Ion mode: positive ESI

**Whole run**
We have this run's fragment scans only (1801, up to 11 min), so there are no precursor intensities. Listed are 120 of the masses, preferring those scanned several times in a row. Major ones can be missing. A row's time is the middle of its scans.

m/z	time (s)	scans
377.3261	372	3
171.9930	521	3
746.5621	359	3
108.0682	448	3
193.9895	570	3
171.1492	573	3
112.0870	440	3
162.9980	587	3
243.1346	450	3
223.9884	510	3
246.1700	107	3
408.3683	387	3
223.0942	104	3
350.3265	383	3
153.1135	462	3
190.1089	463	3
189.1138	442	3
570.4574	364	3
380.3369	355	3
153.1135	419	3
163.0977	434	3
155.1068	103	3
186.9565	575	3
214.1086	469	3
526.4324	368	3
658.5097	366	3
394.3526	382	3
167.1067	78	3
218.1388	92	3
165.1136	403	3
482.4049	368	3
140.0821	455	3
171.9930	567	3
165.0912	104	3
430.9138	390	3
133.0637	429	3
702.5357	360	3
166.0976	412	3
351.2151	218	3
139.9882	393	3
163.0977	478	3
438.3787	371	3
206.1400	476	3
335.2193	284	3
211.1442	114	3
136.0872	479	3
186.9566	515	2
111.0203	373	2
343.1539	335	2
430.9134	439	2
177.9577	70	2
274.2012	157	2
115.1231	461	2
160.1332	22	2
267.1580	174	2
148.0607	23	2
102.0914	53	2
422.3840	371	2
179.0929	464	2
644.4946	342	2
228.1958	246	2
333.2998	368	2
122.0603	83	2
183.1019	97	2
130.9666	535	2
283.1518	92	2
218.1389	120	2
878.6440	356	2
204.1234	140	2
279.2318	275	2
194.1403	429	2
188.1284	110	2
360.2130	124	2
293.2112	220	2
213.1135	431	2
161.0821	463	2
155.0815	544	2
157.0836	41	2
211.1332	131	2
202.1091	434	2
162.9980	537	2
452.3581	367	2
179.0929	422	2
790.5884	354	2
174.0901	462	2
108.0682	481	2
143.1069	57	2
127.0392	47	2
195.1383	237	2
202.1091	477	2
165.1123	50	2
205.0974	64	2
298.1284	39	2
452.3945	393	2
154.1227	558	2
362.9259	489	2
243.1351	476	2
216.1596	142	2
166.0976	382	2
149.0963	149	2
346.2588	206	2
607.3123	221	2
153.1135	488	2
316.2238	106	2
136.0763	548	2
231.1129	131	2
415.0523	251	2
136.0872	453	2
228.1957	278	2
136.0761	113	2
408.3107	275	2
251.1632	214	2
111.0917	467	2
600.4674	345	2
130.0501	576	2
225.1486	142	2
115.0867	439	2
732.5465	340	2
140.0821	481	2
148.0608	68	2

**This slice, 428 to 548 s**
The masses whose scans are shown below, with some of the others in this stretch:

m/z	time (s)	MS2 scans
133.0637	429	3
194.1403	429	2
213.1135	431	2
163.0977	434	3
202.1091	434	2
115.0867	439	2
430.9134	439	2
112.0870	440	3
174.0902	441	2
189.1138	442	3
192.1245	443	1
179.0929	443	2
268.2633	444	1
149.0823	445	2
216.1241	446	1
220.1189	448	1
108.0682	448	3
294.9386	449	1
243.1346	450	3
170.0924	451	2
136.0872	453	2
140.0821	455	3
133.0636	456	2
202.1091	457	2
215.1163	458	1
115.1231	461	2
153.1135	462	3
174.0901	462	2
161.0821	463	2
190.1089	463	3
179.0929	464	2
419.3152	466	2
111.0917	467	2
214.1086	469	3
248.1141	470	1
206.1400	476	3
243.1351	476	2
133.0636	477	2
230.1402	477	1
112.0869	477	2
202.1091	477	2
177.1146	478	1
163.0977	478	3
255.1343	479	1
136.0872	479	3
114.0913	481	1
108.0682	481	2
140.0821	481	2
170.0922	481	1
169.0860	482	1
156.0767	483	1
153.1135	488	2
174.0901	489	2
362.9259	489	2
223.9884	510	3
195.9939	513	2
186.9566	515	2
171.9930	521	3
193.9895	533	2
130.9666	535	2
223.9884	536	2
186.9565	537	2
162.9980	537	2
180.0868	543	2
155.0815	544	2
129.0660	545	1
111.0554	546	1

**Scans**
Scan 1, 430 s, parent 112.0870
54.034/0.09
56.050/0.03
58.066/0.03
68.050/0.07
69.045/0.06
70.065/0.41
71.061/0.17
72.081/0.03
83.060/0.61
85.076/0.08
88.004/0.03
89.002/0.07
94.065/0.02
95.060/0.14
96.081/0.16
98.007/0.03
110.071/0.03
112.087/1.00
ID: The ion is C5H10N3+.
Fragment ions:
  54.034 = C3H4N+ (C2H6N2 lost)
  56.050 = C3H6N+ (C2H4N2 lost)
  58.066 = C3H8N+ (C2H2N2 lost)
  68.050 = C4H6N+ (CH4N2 lost)
  69.045 = C3H5N2+ (C2H5N lost)
  70.065 = C4H8N+ (CH2N2 lost)
  71.061 = C3H7N2+ (C2H3N lost)
  72.081 = C4H10N+ (CN2 lost)
  83.060 = C4H7N2+ (CH3N lost)
  85.076 = C4H9N2+ (HCN lost)
  95.060 = C5H7N2+ (NH3 lost)
  112.087 = precursor

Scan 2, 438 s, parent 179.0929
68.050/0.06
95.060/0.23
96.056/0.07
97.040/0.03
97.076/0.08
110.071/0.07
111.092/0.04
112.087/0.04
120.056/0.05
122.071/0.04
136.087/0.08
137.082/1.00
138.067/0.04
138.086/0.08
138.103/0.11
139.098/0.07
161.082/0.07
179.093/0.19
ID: The ion is C8H11N4O+.
Fragment ions:
  68.050 = C4H6N+ (C4H5N3O lost)
  95.060 = C5H7N2+ (C3H4N2O lost)
  96.056 = C4H6N3+ (C4H5NO lost)
  97.076 = C5H9N2+ (C3H2N2O lost)
  110.071 = C5H8N3+ (C3H3NO lost)
  111.092 = C6H11N2+ (C2N2O lost)
  112.087 = C5H10N3+ (C3HNO lost)
  120.056 = C6H6N3+ (C2H5NO lost)
  122.071 = C6H8N3+ (C2H3NO lost)
  136.087 = C7H10N3+ (HNCO lost)
  137.082 = C6H9N4+ (C2H2O lost)
  138.067 = C6H8N3O+ (C2H3N lost)
  161.082 = C8H9N4+ (H2O lost)
  179.093 = precursor

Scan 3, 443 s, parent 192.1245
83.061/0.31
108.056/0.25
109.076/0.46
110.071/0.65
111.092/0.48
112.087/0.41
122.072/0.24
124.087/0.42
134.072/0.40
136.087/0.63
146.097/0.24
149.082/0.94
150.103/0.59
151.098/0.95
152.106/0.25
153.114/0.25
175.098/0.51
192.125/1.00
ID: Ion formula probably C9H14N5+.
Fragment ions:
  83.061 = C4H7N2+ (C5H7N3 lost)
  108.056 = C5H6N3+ (C4H8N2 lost)
  109.076 = C6H9N2+ (C3H5N3 lost)
  110.071 = C5H8N3+ (C4H6N2 lost)
  111.092 = C6H11N2+ (C3H3N3 lost)
  112.087 = C5H10N3+ (C4H4N2 lost)
  122.072 = C6H8N3+ (C3H6N2 lost)
  124.087 = C6H10N3+ (C3H4N2 lost)
  134.072 = C7H8N3+ (C2H6N2 lost)
  136.087 = C7H10N3+ (C2H4N2 lost)
  149.082 = C7H9N4+ (C2H5N lost)
  150.103 = C8H12N3+ (CH2N2 lost)
  151.098 = C7H11N4+ (C2H3N lost)
  152.106 = C7H12N4+•
  153.114 = C7H13N4+ (C2HN lost)
  175.098 = C9H11N4+ (NH3 lost)
  192.125 = precursor

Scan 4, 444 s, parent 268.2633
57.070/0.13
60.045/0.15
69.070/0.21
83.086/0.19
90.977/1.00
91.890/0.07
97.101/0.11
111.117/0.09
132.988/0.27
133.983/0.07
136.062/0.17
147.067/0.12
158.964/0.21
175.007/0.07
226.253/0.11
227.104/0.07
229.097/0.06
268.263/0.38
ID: Ion formula probably C17H34NO+. This scan alone may not settle the call. Much of the strong signal is not assigned to this ion.

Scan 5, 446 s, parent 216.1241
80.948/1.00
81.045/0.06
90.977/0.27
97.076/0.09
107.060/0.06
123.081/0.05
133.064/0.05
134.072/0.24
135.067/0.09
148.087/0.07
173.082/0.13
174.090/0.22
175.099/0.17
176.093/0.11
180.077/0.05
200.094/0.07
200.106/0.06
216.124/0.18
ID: Ion formula probably C11H14N5+. The call may need more than this one scan. Much of the strong signal is not assigned to this ion.

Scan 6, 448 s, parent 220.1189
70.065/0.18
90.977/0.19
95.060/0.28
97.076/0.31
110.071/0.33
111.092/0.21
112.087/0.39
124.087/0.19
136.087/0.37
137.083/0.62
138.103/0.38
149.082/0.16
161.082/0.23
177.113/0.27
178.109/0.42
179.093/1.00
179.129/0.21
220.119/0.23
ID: Ion formula probably C10H14N5O+.
Fragment ions:
  70.065 = C4H8N+ (C6H6N4O lost)
  95.060 = C5H7N2+ (C5H7N3O lost)
  97.076 = C5H9N2+ (C5H5N3O lost)
  110.071 = C5H8N3+ (C5H6N2O lost)
  111.092 = C6H11N2+ (C4H3N3O lost)
  112.087 = C5H10N3+ (C5H4N2O lost)
  124.087 = C6H10N3+ (C4H4N2O lost)
  136.087 = C7H10N3+ (C3H4N2O lost)
  137.083 = C6H9N4+ (C4H5NO lost)
  138.103 = C7H12N3+ (C3H2N2O lost)
  149.082 = C7H9N4+ (C3H5NO lost)
  161.082 = C8H9N4+ (C2H5NO lost)
  178.109 = C8H12N5+ (C2H2O lost)
  179.093 = C8H11N4O+ (C2H3N lost)
  220.119 = precursor

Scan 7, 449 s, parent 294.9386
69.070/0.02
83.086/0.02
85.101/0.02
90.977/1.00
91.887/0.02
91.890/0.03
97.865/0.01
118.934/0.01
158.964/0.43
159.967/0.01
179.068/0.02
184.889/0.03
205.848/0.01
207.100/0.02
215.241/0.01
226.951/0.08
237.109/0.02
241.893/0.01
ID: Reads as salt cluster ion.

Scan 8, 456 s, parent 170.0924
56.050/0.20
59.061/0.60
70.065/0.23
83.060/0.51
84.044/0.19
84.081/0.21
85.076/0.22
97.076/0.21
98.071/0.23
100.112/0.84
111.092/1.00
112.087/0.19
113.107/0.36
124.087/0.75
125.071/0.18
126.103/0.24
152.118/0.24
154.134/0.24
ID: Ion C7H12N3O2+, likely [M+H]+ of C7H11N3O2; structure open.
Fragment ions:
  56.050 = C3H6N+ (C4H6N2O2 lost)
  59.061 = C2H7N2+ (C5H5NO2 lost)
  70.065 = C4H8N+ (C3H4N2O2 lost)
  83.060 = C4H7N2+ (C3H5NO2 lost)
  84.044 = C4H6NO+ (C3H6N2O lost)
  84.081 = C5H10N+ (C2H2N2O2 lost)
  85.076 = C4H9N2+ (C3H3NO2 lost)
  97.076 = C5H9N2+ (C2H3NO2 lost)
  98.071 = C4H8N3+ (C3H4O2 lost)
  111.092 = C6H11N2+ (CHNO2 lost)
  112.087 = C5H10N3+ (C2H2O2 lost)
  124.087 = C6H10N3+ (CH2O2 lost)
  125.071 = C6H9N2O+ (CH3NO lost)
  126.103 = C6H12N3+ (CO2 lost)
Chance of each structure:
  1-Methyl-L-histidine, Cn1cnc(CC(N)C(=O)O)c1 as [M+H]+ 6%
  3-methylhistidine, C[n+]1c[nH]cc1CC(N)C(=O)O as [M+H]+ 6%
  2-(1H-imidazol-5-ylmethylamino)propanoic acid, CC(NCc1cnc[nH]1)C(=O)O as [M+H]+ 4%
  other 84%

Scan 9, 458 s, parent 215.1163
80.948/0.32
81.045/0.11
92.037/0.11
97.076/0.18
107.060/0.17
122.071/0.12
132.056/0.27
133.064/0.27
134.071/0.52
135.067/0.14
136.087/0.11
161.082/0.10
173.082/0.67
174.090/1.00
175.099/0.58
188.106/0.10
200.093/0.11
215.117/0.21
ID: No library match. No confident formula. Small ions: 173.082 C9H9N4+, 161.082 C8H9N4+, 136.087 C7H10N3+, 107.060 C6H7N2+, 97.076 C5H9N2+, 81.045 C4H5N2+.

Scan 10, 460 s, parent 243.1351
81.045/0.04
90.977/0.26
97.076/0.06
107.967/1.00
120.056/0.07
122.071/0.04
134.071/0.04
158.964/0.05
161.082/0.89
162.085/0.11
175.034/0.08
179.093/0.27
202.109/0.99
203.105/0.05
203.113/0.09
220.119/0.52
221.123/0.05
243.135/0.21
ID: The ion is C12H15N6+. Another ion of the same compound would help confirm this. Much of the strong signal is not assigned to this ion.

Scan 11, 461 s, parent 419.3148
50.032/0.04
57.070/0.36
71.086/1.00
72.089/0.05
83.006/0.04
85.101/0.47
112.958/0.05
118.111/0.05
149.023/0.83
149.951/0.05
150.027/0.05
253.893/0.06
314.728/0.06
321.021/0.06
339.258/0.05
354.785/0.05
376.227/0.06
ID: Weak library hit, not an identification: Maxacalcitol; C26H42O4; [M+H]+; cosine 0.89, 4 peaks. Tentative formulas, best first: C26H43O4+, score 0.70. If right, neutral C26H42O4, [M+H]+. Assuming C26H43O4+: peaks explained: 149.023 C8H5O3+, 85.101 C6H13+, 71.086 C5H11+, 57.070 C4H9+.

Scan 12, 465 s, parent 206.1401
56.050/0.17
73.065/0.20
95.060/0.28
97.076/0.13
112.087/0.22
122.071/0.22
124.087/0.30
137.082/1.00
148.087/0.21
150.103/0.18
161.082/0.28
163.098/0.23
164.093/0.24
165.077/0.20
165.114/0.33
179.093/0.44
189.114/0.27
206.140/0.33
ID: Ion formula probably C10H16N5+.
Fragment ions:
  56.050 = C3H6N+ (C7H10N4 lost)
  95.060 = C5H7N2+ (C5H9N3 lost)
  97.076 = C5H9N2+ (C5H7N3 lost)
  112.087 = C5H10N3+ (C5H6N2 lost)
  122.071 = C6H8N3+ (C4H8N2 lost)
  124.087 = C6H10N3+ (C4H6N2 lost)
  137.082 = C6H9N4+ (C4H7N lost)
  148.087 = C8H10N3+ (C2H6N2 lost)
  150.103 = C8H12N3+ (C2H4N2 lost)
  161.082 = C8H9N4+ (C2H7N lost)
  163.098 = C8H11N4+ (C2H5N lost)
  164.093 = C7H10N5+ (C3H6 lost)
  165.114 = C8H13N4+ (C2H3N lost)
  189.114 = C10H13N4+ (NH3 lost)
  206.140 = precursor

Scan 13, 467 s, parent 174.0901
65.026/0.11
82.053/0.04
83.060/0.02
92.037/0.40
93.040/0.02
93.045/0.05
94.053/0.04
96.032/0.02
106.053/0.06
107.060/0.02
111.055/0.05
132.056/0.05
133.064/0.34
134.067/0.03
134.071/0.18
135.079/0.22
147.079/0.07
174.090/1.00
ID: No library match. No confident formula. Neutral losses: HCN to 147.079. Small ions: 134.071 C7H8N3+, 132.056 C7H6N3+.

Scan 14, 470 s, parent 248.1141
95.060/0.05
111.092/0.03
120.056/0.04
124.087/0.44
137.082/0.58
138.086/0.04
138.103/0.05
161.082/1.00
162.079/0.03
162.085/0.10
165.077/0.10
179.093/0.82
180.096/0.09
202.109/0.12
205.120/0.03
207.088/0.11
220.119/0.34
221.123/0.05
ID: Ion formula probably C11H14N5O2+.
Fragment ions:
  95.060 = C5H7N2+ (C6H7N3O2 lost)
  120.056 = C6H6N3+ (C5H8N2O2 lost)
  124.087 = C6H10N3+ (C5H4N2O2 lost)
  137.082 = C6H9N4+ (C5H5NO2 lost)
  138.103 = C7H12N3+ (C4H2N2O2 lost)
  161.082 = C8H9N4+ (C3H5NO2 lost)
  165.077 = C7H9N4O+ (C4H5NO lost)
  179.093 = C8H11N4O+ (C3H3NO lost)
  202.109 = C10H12N5+ (CH2O2 lost)
  207.088 = C9H11N4O2+ (C2H3N lost)
  220.119 = C10H14N5O+ (CO lost)

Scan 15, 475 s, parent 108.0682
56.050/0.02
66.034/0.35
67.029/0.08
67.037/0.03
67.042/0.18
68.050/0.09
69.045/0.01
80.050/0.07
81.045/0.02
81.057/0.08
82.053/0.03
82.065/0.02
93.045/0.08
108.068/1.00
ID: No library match. No confident formula. Neutral losses: HCN to 81.057. Small ions: 93.045 C5H5N2+, 81.045 C4H5N2+, 80.050 C5H6N+, 68.050 C4H6N+, 67.029 C3H3N2+, 66.034 C4H4N+.

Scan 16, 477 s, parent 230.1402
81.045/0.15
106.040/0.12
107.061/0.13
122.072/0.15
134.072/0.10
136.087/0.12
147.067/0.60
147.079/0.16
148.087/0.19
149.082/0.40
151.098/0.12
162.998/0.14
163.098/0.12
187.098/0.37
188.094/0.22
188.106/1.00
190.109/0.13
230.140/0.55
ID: Ion formula probably C12H16N5+. Another ion of the same compound would help confirm this.
Fragment ions:
  81.045 = C4H5N2+ (C8H11N3 lost)
  106.040 = C5H4N3+ (C7H12N2 lost)
  107.061 = C6H7N2+ (C6H9N3 lost)
  122.072 = C6H8N3+ (C6H8N2 lost)
  134.072 = C7H8N3+ (C5H8N2 lost)
  136.087 = C7H10N3+ (C5H6N2 lost)
  147.067 = C7H7N4+ (C5H9N lost)
  147.079 = C8H9N3+•
  148.087 = C8H10N3+ (C4H6N2 lost)
  149.082 = C7H9N4+ (C5H7N lost)
  151.098 = C7H11N4+ (C5H5N lost)
  163.098 = C8H11N4+ (C4H5N lost)
  187.098 = C10H11N4+ (C2H5N lost)
  188.094 = C9H10N5+ (C3H6 lost)
  188.106 = C10H12N4+•
  190.109 = C9H12N5+ (C3H4 lost)
  230.140 = precursor

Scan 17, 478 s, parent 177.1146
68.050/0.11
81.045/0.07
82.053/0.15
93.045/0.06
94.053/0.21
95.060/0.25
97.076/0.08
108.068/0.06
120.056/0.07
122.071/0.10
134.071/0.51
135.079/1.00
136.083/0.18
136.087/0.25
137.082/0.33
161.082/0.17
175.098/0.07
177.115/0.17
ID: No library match. No confident formula. Small ions: 161.082 C8H9N4+, 137.082 C6H9N4+, 136.087 C7H10N3+, 134.071 C7H8N3+, 122.071 C6H8N3+, 120.056 C6H6N3+, 97.076 C5H9N2+, 95.060 C5H7N2+, 93.045 C5H5N2+, 81.045 C4H5N2+, 68.050 C4H6N+.

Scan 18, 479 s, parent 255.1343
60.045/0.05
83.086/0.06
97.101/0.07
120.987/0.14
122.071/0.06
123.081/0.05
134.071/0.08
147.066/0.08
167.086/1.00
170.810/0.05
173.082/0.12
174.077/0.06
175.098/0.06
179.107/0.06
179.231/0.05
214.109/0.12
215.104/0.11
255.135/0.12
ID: Ion formula probably C13H15N6+. Another ion of the same compound would help confirm this. Much of the strong signal is not assigned to this ion.

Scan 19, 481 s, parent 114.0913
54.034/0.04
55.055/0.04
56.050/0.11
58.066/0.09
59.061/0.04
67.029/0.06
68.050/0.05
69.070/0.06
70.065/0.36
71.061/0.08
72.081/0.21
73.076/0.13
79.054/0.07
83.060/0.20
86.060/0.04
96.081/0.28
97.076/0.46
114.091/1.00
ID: Ion C6H12NO+, likely [M+H]+ of C6H11NO; structure open.
Fragment ions:
  54.034 = C3H4N+ (C3H8O lost)
  55.055 = C4H7+ (C2H5NO lost)
  56.050 = C3H6N+ (C3H6O lost)
  58.066 = C3H8N+ (C3H4O lost)
  68.050 = C4H6N+ (C2H6O lost)
  69.070 = C5H9+ (CH3NO lost)
  70.065 = C4H8N+ (C2H4O lost)
  72.081 = C4H10N+ (C2H2O lost)
  79.054 = C6H7+ (H2O + NH3 lost)
  86.060 = C4H8NO+ (C2H4 lost)
  96.081 = C6H10N+ (H2O lost)
  114.091 = precursor
Chance of each structure for C6H11NO [M+H]+:
  Caprolactam, OC1=NCCCCC1 40%
  3-iminohexan-2-one, CCCC(=N)C(C)=O 4%
  other 56%

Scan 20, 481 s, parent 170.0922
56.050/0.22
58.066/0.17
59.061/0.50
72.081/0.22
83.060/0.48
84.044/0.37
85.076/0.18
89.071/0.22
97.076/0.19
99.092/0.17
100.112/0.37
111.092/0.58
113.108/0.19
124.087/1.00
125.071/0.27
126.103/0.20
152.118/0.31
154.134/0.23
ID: Ion C7H12N3O2+, likely [M+H]+ of C7H11N3O2; structure open.
Fragment ions:
  56.050 = C3H6N+ (C4H6N2O2 lost)
  58.066 = C3H8N+ (C4H4N2O2 lost)
  59.061 = C2H7N2+ (C5H5NO2 lost)
  72.081 = C4H10N+ (C3H2N2O2 lost)
  83.060 = C4H7N2+ (C3H5NO2 lost)
  84.044 = C4H6NO+ (C3H6N2O lost)
  85.076 = C4H9N2+ (C3H3NO2 lost)
  89.071 = C3H9N2O+ (C4H3NO lost)
  97.076 = C5H9N2+ (C2H3NO2 lost)
  99.092 = C5H11N2+ (C2HNO2 lost)
  111.092 = C6H11N2+ (CHNO2 lost)
  124.087 = C6H10N3+ (CH2O2 lost)
  125.071 = C6H9N2O+ (CH3NO lost)
  126.103 = C6H12N3+ (CO2 lost)
Chance of each structure:
  1-Methyl-L-histidine, Cn1cnc(CC(N)C(=O)O)c1 as [M+H]+ 6%
  3-methylhistidine, C[n+]1c[nH]cc1CC(N)C(=O)O as [M+H]+ 6%
  2-(1H-imidazol-5-ylmethylamino)propanoic acid, CC(NCc1cnc[nH]1)C(=O)O as [M+H]+ 4%
  other 84%

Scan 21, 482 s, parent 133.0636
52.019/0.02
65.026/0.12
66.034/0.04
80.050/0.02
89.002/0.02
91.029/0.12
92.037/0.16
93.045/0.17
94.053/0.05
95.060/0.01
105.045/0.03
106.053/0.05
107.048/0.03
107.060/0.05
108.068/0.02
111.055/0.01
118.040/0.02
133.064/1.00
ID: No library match. No confident formula. Neutral losses: HCN to 106.053. Small ions: 118.040 C6H4N3+, 105.045 C6H5N2+, 93.045 C5H5N2+, 91.029 C5H3N2+, 66.034 C4H4N+.

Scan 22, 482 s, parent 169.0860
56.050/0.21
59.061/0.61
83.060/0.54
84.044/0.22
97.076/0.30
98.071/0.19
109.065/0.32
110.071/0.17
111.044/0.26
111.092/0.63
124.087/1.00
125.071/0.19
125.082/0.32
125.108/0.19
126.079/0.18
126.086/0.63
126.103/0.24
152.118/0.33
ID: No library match. No confident formula. Neutral losses: HNCO to 126.079, C2H4O2 to 109.065. Small ions: 125.071 C6H9N2O+, 124.087 C6H10N3+, 111.092 C6H11N2+, 111.044 C6H7O2+, 110.071 C5H8N3+, 109.065 C7H9O+, 98.071 C4H8N3+, 97.076 C5H9N2+, 59.061 C2H7N2+. Possible markers: 110.071 (histidine immonium).

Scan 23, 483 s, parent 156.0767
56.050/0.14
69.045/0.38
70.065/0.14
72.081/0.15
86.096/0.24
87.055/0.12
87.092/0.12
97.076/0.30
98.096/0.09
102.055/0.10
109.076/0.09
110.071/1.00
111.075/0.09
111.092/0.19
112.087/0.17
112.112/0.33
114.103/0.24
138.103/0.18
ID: [M+H]+ of C6H9N3O2; best candidate, uncertain: histidine, NC(Cc1c[nH]cn1)C(=O)O.
Fragment ions:
  56.050 = C3H6N+ (C3H4N2O2 lost)
  69.045 = C3H5N2+ (C3H5NO2 lost)
  70.065 = C4H8N+ (C2H2N2O2 lost)
  72.081 = C4H10N+ (C2N2O2 lost)
  87.055 = C3H7N2O+ (C3H3NO lost)
  97.076 = C5H9N2+ (CHNO2 lost)
  102.055 = C4H8NO2+ (C2H2N2 lost)
  110.071 = C5H8N3+ (CH2O2 lost)
  112.087 = C5H10N3+ (CO2 lost)
Chance of each structure for C6H9N3O2 [M+H]+:
  histidine, NC(Cc1c[nH]cn1)C(=O)O 61%
  other 39%

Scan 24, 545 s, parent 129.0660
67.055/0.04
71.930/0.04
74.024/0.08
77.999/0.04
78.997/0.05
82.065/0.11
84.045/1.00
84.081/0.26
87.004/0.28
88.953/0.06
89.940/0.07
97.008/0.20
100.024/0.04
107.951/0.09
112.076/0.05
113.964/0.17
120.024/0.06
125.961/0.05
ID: The ion is C5H9N2O2+.

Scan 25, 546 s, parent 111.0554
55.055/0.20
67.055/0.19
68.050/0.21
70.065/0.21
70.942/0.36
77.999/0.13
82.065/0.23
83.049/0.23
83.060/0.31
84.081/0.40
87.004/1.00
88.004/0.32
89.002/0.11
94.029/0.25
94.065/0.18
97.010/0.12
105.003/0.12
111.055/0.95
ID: The ion is C5H7N2O+. Another ion of the same compound would help confirm this.

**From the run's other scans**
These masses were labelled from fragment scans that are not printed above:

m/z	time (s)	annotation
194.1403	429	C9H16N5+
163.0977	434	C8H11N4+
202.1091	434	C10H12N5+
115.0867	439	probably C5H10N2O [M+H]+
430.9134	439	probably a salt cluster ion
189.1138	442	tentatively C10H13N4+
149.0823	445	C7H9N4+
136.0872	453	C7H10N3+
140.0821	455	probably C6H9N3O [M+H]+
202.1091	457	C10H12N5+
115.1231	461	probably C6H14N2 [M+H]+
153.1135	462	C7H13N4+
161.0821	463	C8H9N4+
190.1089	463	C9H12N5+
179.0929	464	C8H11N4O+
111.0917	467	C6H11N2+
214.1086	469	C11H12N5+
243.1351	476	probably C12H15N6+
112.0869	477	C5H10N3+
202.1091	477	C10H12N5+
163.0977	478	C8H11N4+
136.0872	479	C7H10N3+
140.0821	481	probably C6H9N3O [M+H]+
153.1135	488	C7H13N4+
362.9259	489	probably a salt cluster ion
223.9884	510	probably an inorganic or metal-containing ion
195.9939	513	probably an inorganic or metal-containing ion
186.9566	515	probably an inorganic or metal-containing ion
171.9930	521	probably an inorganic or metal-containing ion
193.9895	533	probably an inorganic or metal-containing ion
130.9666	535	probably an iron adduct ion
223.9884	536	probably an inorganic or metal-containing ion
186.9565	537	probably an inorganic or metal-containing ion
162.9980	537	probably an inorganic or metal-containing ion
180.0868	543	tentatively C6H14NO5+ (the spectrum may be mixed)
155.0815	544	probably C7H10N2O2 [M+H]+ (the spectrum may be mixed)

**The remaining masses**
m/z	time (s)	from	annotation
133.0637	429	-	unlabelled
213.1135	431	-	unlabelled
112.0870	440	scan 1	C5H10N3+
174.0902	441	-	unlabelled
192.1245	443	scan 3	tentatively C9H14N5+
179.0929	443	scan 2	C8H11N4O+
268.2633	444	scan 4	tentatively C17H34NO+ (the spectrum may be mixed)
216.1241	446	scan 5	tentatively C11H14N5+ (the spectrum may be mixed)
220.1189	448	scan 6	tentatively C10H14N5O+
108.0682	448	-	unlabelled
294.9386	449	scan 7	probably a salt cluster ion
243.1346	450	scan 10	probably C12H15N6+ (the spectrum may be mixed)
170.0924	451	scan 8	probably C7H11N3O2 [M+H]+
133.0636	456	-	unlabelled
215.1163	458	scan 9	unlabelled
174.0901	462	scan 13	unlabelled
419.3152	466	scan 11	unlabelled
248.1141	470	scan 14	tentatively C11H14N5O2+
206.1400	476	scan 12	tentatively C10H16N5+
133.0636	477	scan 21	unlabelled
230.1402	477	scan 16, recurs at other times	tentatively C12H16N5+ (perhaps background, or a peak's tail)
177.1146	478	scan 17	unlabelled
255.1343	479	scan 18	tentatively C13H15N6+ (the spectrum may be mixed)
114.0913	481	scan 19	probably C6H11NO [M+H]+
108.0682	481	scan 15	unlabelled
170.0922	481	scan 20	probably C7H11N3O2 [M+H]+
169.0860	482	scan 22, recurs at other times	unlabelled (perhaps background, or a peak's tail)
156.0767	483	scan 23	tentatively histidine, C6H9N3O2 [M+H]+
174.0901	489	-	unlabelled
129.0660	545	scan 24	probably C5H9N2O2+
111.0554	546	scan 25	probably C5H7N2O+